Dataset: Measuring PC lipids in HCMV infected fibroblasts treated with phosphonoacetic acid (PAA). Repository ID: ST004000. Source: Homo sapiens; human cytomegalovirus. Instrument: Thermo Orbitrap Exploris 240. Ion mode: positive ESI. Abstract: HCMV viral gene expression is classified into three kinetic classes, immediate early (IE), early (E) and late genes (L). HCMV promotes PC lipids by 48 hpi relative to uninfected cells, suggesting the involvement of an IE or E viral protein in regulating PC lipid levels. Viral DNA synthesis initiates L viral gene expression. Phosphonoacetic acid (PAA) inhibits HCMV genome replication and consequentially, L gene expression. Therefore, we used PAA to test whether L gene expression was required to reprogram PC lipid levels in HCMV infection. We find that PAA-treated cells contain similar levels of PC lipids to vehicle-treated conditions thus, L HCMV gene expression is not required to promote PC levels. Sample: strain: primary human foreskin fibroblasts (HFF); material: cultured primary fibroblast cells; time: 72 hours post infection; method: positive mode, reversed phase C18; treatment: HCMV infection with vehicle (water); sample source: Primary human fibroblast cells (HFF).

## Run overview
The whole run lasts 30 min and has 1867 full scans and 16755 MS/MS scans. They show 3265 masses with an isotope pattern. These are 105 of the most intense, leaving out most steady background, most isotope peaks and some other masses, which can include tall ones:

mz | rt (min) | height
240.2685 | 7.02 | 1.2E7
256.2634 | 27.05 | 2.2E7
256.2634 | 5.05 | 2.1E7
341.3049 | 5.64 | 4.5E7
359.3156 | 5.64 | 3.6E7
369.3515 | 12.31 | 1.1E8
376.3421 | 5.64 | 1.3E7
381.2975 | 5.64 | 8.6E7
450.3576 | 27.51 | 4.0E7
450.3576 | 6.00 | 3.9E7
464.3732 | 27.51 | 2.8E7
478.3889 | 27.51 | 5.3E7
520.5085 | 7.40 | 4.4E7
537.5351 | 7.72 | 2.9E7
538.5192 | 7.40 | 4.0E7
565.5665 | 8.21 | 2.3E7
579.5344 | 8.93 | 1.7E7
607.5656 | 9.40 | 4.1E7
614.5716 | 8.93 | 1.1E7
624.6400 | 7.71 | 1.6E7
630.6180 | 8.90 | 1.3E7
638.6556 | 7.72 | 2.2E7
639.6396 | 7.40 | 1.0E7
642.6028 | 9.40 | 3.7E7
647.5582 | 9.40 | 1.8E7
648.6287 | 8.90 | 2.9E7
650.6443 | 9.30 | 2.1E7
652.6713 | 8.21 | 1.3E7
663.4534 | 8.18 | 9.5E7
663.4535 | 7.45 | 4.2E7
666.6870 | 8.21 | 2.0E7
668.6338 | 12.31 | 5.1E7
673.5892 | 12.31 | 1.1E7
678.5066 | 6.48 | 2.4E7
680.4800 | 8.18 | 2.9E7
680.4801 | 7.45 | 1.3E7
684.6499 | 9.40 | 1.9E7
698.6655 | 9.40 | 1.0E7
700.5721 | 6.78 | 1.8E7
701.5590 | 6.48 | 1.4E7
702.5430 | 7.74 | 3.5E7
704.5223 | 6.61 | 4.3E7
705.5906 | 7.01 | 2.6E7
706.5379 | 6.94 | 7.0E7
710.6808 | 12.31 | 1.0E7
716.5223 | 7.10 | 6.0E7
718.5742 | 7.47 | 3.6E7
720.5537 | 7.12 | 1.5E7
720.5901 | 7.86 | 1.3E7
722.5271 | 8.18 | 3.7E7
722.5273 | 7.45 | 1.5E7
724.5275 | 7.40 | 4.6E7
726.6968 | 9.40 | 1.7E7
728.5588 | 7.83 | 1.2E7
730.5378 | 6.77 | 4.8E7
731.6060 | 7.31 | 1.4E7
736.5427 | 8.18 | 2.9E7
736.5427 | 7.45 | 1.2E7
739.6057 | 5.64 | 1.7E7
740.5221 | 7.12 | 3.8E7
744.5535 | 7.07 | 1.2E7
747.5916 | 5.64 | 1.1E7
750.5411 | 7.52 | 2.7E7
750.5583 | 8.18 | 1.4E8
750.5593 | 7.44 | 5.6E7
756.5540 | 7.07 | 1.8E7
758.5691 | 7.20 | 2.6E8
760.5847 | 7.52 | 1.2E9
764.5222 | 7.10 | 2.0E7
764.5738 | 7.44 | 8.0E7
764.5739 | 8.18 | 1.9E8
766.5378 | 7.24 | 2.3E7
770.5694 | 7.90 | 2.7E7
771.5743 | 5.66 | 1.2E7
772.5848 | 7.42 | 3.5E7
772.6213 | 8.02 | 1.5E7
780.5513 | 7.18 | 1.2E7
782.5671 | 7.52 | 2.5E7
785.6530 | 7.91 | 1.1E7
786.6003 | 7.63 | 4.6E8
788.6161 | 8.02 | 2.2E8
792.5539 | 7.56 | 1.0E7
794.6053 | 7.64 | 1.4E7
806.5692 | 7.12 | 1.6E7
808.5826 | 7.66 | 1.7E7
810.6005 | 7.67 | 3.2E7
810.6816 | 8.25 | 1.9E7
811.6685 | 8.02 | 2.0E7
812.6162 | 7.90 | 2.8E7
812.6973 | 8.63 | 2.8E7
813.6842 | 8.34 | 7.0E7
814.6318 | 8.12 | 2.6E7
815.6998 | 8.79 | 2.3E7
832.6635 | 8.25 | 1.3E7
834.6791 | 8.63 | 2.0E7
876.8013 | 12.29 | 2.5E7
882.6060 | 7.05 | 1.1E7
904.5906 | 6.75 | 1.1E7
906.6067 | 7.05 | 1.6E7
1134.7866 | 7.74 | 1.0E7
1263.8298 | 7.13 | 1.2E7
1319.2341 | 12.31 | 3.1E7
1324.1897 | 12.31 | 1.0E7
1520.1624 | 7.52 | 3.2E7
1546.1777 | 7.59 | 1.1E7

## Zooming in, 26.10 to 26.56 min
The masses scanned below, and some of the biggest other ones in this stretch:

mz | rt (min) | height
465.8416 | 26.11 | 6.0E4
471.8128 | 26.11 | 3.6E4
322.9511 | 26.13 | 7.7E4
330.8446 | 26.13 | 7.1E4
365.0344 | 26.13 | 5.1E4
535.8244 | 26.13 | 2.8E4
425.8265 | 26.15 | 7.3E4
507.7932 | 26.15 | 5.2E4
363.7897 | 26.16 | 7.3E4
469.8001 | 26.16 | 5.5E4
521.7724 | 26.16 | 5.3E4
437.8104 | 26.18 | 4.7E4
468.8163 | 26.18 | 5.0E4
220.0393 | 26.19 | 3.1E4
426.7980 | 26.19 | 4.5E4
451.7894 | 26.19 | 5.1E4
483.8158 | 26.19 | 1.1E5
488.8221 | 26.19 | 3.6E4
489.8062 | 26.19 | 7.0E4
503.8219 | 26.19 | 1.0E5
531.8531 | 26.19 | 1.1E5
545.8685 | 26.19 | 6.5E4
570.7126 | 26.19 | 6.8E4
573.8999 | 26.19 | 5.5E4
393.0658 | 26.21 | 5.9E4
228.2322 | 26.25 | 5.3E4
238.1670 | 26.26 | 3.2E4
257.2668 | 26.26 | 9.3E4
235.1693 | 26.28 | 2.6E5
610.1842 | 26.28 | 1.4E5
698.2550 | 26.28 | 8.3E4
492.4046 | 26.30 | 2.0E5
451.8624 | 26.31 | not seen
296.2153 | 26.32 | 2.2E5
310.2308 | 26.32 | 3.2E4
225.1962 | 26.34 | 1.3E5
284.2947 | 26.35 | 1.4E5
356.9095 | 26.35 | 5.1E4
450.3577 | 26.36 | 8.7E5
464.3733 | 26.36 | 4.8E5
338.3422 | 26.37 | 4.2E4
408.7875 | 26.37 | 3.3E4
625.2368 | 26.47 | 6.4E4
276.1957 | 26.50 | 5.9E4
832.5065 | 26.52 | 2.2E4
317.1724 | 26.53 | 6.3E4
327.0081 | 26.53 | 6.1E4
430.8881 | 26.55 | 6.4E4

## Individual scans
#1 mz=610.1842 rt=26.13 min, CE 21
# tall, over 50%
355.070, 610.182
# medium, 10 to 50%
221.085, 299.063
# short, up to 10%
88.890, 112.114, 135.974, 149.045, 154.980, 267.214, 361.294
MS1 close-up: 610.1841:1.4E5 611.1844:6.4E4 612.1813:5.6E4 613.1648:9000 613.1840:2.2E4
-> Likely siloxane background ion. A better scan would help confirm this.

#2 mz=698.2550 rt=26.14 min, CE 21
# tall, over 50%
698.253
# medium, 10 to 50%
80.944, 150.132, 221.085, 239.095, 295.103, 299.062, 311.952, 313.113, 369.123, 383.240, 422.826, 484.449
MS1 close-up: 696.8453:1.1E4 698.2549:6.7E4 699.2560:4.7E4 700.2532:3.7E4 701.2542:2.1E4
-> Likely siloxane background ion. A better scan would help confirm this.

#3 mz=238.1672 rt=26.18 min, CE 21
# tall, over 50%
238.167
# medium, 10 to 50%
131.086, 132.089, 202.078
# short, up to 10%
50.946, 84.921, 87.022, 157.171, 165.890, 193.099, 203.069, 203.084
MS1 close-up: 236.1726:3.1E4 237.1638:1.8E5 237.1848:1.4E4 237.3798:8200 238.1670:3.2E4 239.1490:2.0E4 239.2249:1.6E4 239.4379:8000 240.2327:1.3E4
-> The ion is C18H21+. What was isolated is the M+1 isotope of that ion.

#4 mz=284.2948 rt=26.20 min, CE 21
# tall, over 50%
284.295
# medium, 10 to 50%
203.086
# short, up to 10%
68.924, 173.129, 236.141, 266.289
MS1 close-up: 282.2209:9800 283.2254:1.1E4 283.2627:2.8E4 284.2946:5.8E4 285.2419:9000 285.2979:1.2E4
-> Best ion formula, uncertain: C18H38NO+.

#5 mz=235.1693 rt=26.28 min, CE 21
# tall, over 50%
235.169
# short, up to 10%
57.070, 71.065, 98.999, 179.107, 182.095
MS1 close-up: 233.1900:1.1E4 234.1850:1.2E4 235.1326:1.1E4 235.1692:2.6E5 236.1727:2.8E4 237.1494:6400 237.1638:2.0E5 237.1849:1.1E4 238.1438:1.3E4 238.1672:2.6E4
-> The ion is C15H23O2+.
Peak assignments: m/z 235.169 C15H23O2+ (precursor); m/z 179.107 C11H15O2+; m/z 57.070 C4H9+
Structure candidates for C15H22O2 [M+H]+, most likely first: 3,5-Di-tert-butylsalicylaldehyde, CC(C)(C)c1cc(C=O)c(O)c(C(C)(C)C)c1 23%; 3,5-Ditert-butyl-4-hydroxybenzaldehyde, CC(C)(C)c1cc(C=O)cc(C(C)(C)C)c1O 7%; butan-2-yl 4-tert-butylbenzoate, CCC(C)OC(=O)c1ccc(C(C)(C)C)cc1 3%; something else 67%

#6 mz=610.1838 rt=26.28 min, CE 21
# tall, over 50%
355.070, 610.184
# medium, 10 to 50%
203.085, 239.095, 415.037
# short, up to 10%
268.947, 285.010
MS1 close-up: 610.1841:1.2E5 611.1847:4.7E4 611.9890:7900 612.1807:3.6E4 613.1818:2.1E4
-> Likely siloxane background ion. A better scan would help confirm this.

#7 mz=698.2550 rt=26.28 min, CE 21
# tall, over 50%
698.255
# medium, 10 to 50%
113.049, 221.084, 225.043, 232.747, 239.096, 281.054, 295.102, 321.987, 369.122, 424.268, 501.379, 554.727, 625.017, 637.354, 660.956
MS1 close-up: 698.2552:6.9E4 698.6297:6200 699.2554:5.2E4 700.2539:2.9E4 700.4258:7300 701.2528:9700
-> Likely siloxane background ion. A better scan would help confirm this.

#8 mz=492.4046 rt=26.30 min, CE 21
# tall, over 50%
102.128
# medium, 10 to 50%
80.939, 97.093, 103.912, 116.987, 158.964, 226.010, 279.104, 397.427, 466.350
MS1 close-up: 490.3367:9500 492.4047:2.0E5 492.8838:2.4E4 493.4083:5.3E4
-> Best ion formula, uncertain: C30H54NO4+. A better scan would help confirm this. Some main peaks are unassigned, so the spectrum may be mixed.

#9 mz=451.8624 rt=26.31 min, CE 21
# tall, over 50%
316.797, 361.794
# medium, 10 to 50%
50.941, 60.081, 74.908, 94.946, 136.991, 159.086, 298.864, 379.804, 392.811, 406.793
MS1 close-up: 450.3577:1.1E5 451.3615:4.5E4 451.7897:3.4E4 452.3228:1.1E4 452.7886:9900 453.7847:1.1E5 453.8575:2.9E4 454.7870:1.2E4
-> Likely inorganic or metal-containing ion.

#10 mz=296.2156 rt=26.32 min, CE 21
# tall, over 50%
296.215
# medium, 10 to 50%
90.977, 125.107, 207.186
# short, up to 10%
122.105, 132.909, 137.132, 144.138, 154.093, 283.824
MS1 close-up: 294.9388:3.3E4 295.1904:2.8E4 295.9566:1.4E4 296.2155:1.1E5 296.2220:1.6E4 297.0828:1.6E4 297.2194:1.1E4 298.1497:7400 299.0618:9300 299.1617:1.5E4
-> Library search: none. Tentative formulas, best first: C16H30N3S+ 0.47.

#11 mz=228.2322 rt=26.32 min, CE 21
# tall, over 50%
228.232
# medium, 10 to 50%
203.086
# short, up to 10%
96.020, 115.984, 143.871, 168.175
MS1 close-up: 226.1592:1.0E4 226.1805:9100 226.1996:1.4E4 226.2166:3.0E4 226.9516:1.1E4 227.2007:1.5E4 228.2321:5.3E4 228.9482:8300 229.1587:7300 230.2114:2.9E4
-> Best ion formula, uncertain: C14H30NO+.

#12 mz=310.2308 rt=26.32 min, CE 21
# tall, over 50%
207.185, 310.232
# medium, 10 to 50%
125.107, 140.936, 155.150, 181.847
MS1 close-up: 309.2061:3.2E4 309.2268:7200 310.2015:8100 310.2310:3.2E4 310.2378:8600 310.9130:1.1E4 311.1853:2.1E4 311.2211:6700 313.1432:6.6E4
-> [M+H]+ of C17H31N3S; best candidate, uncertain: N,N'-dicyclohexylthiomorpholine-4-carboximidamide, C1CCC(N=C(NC2CCCCC2)N2CCSCC2)CC1. A better scan would help confirm this.
Peak assignments: m/z 310.232 C17H32N3S+ (precursor); m/z 207.185 C13H23N2+; m/z 125.107 C7H13N2+
Structure candidates for C17H31N3S [M+H]+, most likely first: N,N'-dicyclohexylthiomorpholine-4-carboximidamide, C1CCC(N=C(NC2CCCCC2)N2CCSCC2)CC1 52%; something else 48%

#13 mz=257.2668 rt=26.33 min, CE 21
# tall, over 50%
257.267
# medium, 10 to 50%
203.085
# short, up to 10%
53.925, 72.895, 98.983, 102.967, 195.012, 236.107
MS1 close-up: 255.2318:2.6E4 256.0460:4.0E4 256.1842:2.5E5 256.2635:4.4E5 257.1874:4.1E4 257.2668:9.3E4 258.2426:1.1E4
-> Best ion formula, uncertain: C16H34NO+. What was isolated is the M+1 isotope of that ion.

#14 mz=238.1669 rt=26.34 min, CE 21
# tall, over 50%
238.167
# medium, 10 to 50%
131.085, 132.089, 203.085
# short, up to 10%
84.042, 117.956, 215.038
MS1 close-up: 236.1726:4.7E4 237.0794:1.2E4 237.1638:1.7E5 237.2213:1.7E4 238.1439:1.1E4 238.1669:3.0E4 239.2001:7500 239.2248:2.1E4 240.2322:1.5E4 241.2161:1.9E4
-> The ion is C18H21+. What was isolated is the M+1 isotope of that ion.

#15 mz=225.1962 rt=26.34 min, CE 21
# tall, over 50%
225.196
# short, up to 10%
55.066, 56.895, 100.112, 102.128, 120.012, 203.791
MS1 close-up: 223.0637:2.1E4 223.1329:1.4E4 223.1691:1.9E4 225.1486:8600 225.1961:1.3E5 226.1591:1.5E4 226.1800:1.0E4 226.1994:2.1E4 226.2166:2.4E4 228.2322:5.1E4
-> [M+H]+ of C13H24N2O; best candidate, uncertain: Dicyclohexylurea, O=C(NC1CCCCC1)NC1CCCCC1.
Peak assignments: m/z 225.196 C13H25N2O+ (precursor); m/z 102.128 C6H16N+; m/z 100.112 C6H14N+
Structure candidates for C13H24N2O [M+H]+, most likely first: Dicyclohexylurea, O=C(NC1CCCCC1)NC1CCCCC1 52%; something else 48%

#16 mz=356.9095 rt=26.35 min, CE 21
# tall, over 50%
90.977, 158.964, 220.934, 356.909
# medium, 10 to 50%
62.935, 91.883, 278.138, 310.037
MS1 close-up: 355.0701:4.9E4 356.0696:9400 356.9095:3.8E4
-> Likely inorganic or metal-containing ion.

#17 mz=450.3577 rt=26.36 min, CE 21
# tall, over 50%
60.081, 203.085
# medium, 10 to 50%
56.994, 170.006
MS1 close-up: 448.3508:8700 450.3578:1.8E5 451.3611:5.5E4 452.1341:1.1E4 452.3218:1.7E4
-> Best ion formula, uncertain: C27H48NO4+.

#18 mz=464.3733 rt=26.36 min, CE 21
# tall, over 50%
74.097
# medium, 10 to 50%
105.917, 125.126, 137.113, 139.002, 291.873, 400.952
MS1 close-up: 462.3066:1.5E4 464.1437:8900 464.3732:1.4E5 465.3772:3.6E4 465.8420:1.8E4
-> Best ion formula, uncertain: C28H50NO4+. Some main peaks are unassigned, so the spectrum may be mixed.

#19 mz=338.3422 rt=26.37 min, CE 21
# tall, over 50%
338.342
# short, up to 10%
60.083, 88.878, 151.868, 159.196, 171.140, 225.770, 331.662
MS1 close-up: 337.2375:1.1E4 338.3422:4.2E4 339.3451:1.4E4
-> The ion is C22H44NO+. A better scan would help confirm this.

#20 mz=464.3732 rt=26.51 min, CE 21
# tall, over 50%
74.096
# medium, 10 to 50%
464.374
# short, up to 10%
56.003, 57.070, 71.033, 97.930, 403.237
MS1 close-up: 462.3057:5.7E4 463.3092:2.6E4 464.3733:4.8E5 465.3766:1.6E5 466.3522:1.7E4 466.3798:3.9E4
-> Best ion formula, uncertain: C28H50NO4+. A better scan would help confirm this.
Peak assignments: m/z 464.374 C28H50NO4+ (precursor); m/z 74.096 C4H12N+; m/z 57.070 C4H9+

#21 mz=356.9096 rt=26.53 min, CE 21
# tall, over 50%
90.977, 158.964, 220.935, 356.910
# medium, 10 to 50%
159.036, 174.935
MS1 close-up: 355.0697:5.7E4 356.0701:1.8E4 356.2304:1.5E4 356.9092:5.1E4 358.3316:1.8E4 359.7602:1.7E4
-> Likely inorganic or metal-containing ion.

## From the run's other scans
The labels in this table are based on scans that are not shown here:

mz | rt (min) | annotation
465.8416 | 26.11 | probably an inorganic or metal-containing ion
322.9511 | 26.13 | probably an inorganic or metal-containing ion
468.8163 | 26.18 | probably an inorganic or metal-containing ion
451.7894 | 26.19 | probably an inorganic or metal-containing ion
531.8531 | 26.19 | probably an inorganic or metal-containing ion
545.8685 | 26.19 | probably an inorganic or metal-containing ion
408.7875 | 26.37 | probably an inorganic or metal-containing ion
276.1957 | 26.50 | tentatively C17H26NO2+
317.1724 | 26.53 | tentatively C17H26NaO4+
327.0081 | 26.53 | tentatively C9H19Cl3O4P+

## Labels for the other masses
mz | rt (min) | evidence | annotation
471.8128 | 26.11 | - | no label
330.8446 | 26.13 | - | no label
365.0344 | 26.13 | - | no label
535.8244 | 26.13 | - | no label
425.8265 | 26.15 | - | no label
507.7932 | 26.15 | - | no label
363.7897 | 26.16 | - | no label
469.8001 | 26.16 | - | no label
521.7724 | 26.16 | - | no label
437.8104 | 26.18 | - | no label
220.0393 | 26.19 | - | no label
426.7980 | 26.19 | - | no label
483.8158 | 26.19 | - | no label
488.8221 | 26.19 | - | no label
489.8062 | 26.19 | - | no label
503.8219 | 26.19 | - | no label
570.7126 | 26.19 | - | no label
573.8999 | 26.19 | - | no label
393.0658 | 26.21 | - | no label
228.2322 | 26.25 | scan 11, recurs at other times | tentatively C14H30NO+ (perhaps background, or a peak's tail)
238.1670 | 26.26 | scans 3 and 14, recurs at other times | perhaps an isotope peak of C18H21+ (perhaps background, or a peak's tail)
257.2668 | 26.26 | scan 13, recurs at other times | perhaps an isotope peak of C16H34NO+ (perhaps background, or a peak's tail)
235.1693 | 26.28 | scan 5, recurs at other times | C15H23O2+ (perhaps background, or a peak's tail)
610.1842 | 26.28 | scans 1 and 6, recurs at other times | probably a siloxane background ion (perhaps background, or a peak's tail)
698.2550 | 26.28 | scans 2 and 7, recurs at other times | probably a siloxane background ion (perhaps background, or a peak's tail)
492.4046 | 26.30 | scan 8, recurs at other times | tentatively C30H54NO4+ (the spectrum may be mixed) (perhaps background, or a peak's tail)
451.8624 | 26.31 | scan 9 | probably an inorganic or metal-containing ion (not in the survey scan, so doubtful)
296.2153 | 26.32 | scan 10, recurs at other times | no label (perhaps background, or a peak's tail)
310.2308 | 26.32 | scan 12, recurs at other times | tentatively N,N'-dicyclohexylthiomorpholine-4-carboximidamide, C17H31N3S [M+H]+ (perhaps background, or a peak's tail)
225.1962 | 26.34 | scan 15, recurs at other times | tentatively Dicyclohexylurea, C13H24N2O [M+H]+, usually a lab contaminant (perhaps background, or a peak's tail)
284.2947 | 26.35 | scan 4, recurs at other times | tentatively C18H38NO+ (perhaps background, or a peak's tail)
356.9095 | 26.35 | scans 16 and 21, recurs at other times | probably an inorganic or metal-containing ion (perhaps background, or a peak's tail)
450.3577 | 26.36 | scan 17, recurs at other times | tentatively C27H48NO4+ (perhaps background, or a peak's tail)
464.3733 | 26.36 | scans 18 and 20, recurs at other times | tentatively C28H50NO4+ (the spectrum may be mixed) (perhaps background, or a peak's tail)
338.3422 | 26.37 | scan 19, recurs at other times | probably C22H44NO+ (perhaps background, or a peak's tail)
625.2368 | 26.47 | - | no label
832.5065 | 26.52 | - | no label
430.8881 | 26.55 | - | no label